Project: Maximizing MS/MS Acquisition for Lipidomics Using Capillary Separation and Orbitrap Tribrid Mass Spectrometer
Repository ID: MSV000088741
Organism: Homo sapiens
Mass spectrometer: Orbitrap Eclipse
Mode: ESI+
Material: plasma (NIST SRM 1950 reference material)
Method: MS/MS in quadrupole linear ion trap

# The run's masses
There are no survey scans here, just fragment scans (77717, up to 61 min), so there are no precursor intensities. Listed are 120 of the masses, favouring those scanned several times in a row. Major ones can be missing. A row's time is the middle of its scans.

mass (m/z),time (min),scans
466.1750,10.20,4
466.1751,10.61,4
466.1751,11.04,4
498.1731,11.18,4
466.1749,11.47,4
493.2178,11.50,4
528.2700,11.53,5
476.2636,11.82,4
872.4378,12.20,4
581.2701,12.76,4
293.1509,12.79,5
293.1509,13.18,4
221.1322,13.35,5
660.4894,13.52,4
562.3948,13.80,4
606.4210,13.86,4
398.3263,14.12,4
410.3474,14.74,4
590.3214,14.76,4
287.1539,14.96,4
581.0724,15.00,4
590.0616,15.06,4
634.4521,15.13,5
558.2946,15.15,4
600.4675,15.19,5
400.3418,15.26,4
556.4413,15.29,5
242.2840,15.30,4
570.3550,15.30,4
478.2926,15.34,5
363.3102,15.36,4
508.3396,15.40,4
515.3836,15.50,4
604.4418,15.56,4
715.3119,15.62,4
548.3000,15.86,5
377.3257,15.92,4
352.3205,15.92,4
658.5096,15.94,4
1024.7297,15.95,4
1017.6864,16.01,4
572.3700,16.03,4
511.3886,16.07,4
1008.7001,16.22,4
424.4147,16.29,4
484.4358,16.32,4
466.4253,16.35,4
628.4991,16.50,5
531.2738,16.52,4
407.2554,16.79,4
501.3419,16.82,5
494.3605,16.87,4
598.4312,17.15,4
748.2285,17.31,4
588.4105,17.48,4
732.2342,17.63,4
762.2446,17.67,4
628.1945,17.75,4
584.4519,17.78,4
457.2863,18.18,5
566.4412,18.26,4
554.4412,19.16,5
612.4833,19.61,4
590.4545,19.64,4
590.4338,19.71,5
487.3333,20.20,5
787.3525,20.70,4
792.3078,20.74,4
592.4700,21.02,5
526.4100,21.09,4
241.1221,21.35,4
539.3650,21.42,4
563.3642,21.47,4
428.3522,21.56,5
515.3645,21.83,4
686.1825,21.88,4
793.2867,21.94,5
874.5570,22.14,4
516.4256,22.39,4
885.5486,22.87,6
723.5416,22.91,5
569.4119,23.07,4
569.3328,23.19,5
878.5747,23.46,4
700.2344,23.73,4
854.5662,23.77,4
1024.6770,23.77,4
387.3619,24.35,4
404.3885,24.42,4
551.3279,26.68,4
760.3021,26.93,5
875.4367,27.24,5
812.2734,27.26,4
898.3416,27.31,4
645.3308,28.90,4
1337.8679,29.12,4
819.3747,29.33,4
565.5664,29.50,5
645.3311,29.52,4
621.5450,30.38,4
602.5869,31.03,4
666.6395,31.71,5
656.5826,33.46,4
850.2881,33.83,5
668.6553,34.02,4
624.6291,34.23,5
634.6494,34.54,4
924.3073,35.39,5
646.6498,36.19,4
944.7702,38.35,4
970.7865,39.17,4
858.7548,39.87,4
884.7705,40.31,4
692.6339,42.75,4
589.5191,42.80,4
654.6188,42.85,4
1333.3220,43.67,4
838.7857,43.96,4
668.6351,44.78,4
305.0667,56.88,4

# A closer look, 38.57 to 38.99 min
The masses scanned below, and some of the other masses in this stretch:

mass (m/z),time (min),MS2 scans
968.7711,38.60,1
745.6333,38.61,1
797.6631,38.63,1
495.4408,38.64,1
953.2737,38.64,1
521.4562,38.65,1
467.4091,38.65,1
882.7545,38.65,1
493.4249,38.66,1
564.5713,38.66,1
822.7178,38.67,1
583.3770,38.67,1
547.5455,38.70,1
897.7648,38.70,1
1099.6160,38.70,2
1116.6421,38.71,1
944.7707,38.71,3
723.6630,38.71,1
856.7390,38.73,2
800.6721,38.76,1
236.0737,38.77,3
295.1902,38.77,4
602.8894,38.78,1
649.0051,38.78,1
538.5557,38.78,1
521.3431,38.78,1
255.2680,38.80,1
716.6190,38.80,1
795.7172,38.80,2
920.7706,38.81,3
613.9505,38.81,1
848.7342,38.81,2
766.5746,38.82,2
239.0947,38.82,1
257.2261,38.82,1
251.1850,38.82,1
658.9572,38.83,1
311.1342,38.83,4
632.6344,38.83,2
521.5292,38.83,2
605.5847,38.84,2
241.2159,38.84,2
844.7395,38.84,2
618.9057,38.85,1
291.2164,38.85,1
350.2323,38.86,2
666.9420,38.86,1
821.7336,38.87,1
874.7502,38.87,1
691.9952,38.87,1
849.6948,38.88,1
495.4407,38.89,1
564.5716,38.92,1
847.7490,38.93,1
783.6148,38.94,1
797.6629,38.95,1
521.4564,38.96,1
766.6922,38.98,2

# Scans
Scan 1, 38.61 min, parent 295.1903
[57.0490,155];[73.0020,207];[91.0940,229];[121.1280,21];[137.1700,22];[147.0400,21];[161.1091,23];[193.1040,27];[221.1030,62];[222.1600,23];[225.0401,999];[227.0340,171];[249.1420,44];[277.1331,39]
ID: Reads as siloxane background ion. A better scan would help confirm this. Estimated probability 0.93.

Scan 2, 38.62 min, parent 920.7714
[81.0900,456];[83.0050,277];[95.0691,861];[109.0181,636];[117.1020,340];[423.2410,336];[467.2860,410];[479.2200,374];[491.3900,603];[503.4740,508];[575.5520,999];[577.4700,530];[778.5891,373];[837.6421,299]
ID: Best ion formula, uncertain: C59H102NO6+.

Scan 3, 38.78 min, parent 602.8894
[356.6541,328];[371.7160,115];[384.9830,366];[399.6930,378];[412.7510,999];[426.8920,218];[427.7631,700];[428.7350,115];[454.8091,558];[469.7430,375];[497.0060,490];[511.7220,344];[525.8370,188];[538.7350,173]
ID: Reads as inorganic or metal-containing ion. Estimated probability 0.65.

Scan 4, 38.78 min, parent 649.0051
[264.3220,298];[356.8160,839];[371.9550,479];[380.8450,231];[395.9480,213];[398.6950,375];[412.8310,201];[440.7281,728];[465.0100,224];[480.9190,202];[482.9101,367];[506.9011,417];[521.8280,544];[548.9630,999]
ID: Reads as inorganic or metal-containing ion. Estimated probability 0.65.

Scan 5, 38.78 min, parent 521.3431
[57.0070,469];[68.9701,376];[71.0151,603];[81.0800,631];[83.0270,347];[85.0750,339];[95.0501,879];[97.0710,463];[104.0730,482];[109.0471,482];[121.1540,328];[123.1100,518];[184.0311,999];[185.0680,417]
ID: No formula scored well. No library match.

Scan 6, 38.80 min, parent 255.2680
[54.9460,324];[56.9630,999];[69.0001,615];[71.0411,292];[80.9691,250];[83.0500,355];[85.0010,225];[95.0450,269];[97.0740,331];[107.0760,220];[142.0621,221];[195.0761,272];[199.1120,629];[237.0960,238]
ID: No formula scored well. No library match.

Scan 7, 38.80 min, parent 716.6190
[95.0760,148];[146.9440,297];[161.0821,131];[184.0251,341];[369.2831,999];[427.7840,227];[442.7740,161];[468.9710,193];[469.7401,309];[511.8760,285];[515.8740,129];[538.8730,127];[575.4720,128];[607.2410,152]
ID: No formula scored well. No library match.

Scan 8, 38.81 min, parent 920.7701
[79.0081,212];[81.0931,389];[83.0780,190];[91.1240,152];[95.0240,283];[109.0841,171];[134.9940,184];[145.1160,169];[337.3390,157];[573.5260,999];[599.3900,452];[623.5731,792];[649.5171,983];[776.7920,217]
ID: The ion is C59H102NO6+. Some main peaks are unassigned, so the spectrum may be mixed.

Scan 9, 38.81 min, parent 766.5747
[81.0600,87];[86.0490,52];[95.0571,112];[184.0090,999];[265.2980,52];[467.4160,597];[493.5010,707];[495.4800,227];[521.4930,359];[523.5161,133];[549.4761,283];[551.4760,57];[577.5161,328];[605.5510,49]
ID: Best ion formula, uncertain: C44H81NO7P+. A better scan would help confirm this.

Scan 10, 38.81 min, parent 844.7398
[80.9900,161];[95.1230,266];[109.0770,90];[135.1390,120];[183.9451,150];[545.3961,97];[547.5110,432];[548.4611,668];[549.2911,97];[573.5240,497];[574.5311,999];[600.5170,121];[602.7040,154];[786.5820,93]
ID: Best ion formula, uncertain: C53H98NO6+.

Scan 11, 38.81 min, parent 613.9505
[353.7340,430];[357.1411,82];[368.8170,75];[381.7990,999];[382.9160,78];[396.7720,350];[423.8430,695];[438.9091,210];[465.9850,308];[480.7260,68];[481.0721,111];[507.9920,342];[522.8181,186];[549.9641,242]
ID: Reads as inorganic or metal-containing ion. Estimated probability 0.65.

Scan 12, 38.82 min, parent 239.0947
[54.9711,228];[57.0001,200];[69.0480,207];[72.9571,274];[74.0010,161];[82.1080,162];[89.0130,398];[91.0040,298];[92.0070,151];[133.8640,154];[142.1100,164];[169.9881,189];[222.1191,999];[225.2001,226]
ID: No formula scored well. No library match.

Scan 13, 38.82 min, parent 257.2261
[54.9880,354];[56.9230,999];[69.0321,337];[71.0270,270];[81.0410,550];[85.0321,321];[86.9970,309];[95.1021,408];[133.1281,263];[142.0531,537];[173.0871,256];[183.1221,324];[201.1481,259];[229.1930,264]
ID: Precursor loses C2H4 to 229.1930. No formula scored well. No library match.

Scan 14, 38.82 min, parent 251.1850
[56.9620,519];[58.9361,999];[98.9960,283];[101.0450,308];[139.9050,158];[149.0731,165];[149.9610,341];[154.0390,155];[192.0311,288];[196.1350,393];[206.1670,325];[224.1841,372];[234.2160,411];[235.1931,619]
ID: No formula scored well. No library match.

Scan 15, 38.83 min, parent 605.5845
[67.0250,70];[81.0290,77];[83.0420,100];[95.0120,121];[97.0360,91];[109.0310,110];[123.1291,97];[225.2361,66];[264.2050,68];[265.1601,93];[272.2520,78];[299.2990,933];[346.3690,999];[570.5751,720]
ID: No formula scored well. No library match.

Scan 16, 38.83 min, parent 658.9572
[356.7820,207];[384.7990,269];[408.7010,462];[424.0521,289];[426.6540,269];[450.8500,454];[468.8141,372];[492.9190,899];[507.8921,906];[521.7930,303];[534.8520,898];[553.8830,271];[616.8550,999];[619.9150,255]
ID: Reads as inorganic or metal-containing ion. Estimated probability 0.65.

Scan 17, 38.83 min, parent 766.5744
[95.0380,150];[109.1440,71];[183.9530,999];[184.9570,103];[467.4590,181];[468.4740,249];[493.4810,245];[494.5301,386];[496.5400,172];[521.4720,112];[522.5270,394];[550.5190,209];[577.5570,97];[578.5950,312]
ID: Best ion formula, uncertain: C44H81NO7P+.

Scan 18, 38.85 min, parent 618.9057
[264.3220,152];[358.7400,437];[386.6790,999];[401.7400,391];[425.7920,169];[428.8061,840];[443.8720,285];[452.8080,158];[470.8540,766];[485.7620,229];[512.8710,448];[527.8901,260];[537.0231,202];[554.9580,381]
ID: Reads as inorganic or metal-containing ion. Estimated probability 0.65.

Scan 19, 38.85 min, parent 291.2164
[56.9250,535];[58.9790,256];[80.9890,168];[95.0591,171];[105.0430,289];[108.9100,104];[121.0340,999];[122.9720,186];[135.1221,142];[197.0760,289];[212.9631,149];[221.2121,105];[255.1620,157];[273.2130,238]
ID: No formula scored well. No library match.

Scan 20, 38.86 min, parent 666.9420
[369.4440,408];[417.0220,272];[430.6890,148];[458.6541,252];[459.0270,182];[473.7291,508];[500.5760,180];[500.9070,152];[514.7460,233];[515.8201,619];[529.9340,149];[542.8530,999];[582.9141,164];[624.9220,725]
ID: Reads as inorganic or metal-containing ion. Estimated probability 0.65.

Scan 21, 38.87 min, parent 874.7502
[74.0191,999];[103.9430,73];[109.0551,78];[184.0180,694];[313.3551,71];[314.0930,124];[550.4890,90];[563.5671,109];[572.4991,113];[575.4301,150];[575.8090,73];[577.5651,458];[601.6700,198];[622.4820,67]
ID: Best ion formula, uncertain: C54H100NO7+. Another ion of the same compound would help confirm this.

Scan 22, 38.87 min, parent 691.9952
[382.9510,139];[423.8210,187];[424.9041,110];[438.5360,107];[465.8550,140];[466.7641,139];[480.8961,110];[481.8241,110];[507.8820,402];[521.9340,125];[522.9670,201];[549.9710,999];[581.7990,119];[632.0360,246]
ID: Reads as inorganic or metal-containing ion. Estimated probability 0.65.

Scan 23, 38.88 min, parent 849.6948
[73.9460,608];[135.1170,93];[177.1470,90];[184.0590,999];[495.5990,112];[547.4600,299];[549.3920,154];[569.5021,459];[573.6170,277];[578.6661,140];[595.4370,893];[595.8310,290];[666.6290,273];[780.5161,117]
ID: Best ion formula, uncertain: C53H94NaO6+. A better scan would help confirm this.

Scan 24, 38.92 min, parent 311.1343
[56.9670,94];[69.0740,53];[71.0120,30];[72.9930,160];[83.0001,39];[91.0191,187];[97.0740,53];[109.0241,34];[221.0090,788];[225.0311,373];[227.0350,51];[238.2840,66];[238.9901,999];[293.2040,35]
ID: Reads as siloxane background ion. A better scan would help confirm this. Estimated probability 0.93.

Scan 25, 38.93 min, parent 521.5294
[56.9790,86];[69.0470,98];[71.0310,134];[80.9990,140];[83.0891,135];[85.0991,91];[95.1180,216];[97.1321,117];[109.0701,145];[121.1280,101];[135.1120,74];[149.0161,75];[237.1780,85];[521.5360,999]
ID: No formula scored well. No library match.

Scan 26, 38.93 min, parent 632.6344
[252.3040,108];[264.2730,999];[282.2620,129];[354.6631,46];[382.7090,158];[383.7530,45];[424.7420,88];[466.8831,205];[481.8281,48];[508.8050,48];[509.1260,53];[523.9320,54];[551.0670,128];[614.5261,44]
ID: Best ion formula, uncertain: C42H82NO2+. Some main peaks are unassigned, so the spectrum may be mixed.

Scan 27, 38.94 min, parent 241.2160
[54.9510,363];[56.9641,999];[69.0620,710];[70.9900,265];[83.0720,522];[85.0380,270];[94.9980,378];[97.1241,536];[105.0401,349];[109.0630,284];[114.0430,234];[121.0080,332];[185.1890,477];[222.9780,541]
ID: Best ion formula, uncertain: C15H29O2+. Some main peaks are unassigned, so the spectrum may be mixed.

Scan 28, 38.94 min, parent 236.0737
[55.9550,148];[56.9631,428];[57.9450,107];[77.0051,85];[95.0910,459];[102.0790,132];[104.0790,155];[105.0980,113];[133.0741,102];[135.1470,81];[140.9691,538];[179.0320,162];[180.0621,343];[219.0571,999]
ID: Best ion formula, uncertain: C12H14NO2S+. A better scan would help confirm this. Some main peaks are unassigned, so the spectrum may be mixed.

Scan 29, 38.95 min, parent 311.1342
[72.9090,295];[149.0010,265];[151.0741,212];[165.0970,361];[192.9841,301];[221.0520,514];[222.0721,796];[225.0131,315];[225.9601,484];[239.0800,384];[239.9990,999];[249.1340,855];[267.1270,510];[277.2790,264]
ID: Reads as siloxane background ion. A better scan would help confirm this. Estimated probability 0.93.

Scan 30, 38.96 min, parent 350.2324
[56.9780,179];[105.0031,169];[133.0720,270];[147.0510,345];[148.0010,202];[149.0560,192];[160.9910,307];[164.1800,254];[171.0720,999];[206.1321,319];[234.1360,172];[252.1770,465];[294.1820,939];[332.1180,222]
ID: Best ion formula, uncertain: C20H32NO4+. Some main peaks are unassigned, so the spectrum may be mixed.

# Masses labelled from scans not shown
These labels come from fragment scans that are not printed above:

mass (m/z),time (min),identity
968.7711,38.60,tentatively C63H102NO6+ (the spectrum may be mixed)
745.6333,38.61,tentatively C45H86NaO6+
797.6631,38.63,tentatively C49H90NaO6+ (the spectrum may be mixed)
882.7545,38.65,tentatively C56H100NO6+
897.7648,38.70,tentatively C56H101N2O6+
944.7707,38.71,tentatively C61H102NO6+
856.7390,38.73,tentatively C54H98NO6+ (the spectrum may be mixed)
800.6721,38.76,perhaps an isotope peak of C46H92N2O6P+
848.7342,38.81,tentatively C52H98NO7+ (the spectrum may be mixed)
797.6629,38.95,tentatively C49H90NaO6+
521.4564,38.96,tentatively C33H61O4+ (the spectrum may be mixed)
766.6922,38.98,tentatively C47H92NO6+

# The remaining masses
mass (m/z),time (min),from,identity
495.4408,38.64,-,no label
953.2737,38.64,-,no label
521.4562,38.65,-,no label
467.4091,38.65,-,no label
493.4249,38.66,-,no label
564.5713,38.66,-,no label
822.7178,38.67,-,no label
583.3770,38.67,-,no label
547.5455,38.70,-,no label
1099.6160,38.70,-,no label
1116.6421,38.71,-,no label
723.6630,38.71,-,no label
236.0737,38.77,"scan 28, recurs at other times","tentatively C12H14NO2S+ (the spectrum may be mixed) (perhaps background, or a peak's tail)"
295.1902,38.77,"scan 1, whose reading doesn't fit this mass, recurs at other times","no label (perhaps background, or a peak's tail)"
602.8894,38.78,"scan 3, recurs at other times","probably an inorganic or metal-containing ion (perhaps background, or a peak's tail)"
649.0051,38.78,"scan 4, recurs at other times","probably an inorganic or metal-containing ion (perhaps background, or a peak's tail)"
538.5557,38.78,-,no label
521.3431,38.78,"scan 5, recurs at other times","no label (perhaps background, or a peak's tail)"
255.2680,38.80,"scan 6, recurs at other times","no label (perhaps background, or a peak's tail)"
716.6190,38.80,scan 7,no label
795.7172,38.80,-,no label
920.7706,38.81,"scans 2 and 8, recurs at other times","tentatively C59H102NO6+ (perhaps background, or a peak's tail)"
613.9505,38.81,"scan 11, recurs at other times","probably an inorganic or metal-containing ion (perhaps background, or a peak's tail)"
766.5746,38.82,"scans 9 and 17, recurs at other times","tentatively C44H81NO7P+ (perhaps background, or a peak's tail)"
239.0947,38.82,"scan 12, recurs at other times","no label (perhaps background, or a peak's tail)"
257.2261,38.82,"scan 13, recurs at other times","no label (perhaps background, or a peak's tail)"
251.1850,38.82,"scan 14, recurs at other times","no label (perhaps background, or a peak's tail)"
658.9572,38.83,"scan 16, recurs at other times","probably an inorganic or metal-containing ion (perhaps background, or a peak's tail)"
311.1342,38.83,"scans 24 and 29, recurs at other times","probably a siloxane background ion (perhaps background, or a peak's tail)"
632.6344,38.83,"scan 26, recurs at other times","tentatively C42H82NO2+ (the spectrum may be mixed) (perhaps background, or a peak's tail)"
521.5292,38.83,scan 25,no label
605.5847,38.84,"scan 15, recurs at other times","no label (perhaps background, or a peak's tail)"
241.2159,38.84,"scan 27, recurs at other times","tentatively C15H29O2+ (the spectrum may be mixed) (perhaps background, or a peak's tail)"
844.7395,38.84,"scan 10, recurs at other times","tentatively C53H98NO6+ (perhaps background, or a peak's tail)"
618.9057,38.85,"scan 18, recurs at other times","probably an inorganic or metal-containing ion (perhaps background, or a peak's tail)"
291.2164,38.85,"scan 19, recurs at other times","no label (perhaps background, or a peak's tail)"
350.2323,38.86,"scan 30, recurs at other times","tentatively C20H32NO4+ (the spectrum may be mixed) (perhaps background, or a peak's tail)"
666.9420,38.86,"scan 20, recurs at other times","probably an inorganic or metal-containing ion (perhaps background, or a peak's tail)"
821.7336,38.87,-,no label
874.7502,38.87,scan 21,tentatively C54H100NO7+
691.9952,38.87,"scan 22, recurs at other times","probably an inorganic or metal-containing ion (perhaps background, or a peak's tail)"
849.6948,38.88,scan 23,tentatively C53H94NaO6+
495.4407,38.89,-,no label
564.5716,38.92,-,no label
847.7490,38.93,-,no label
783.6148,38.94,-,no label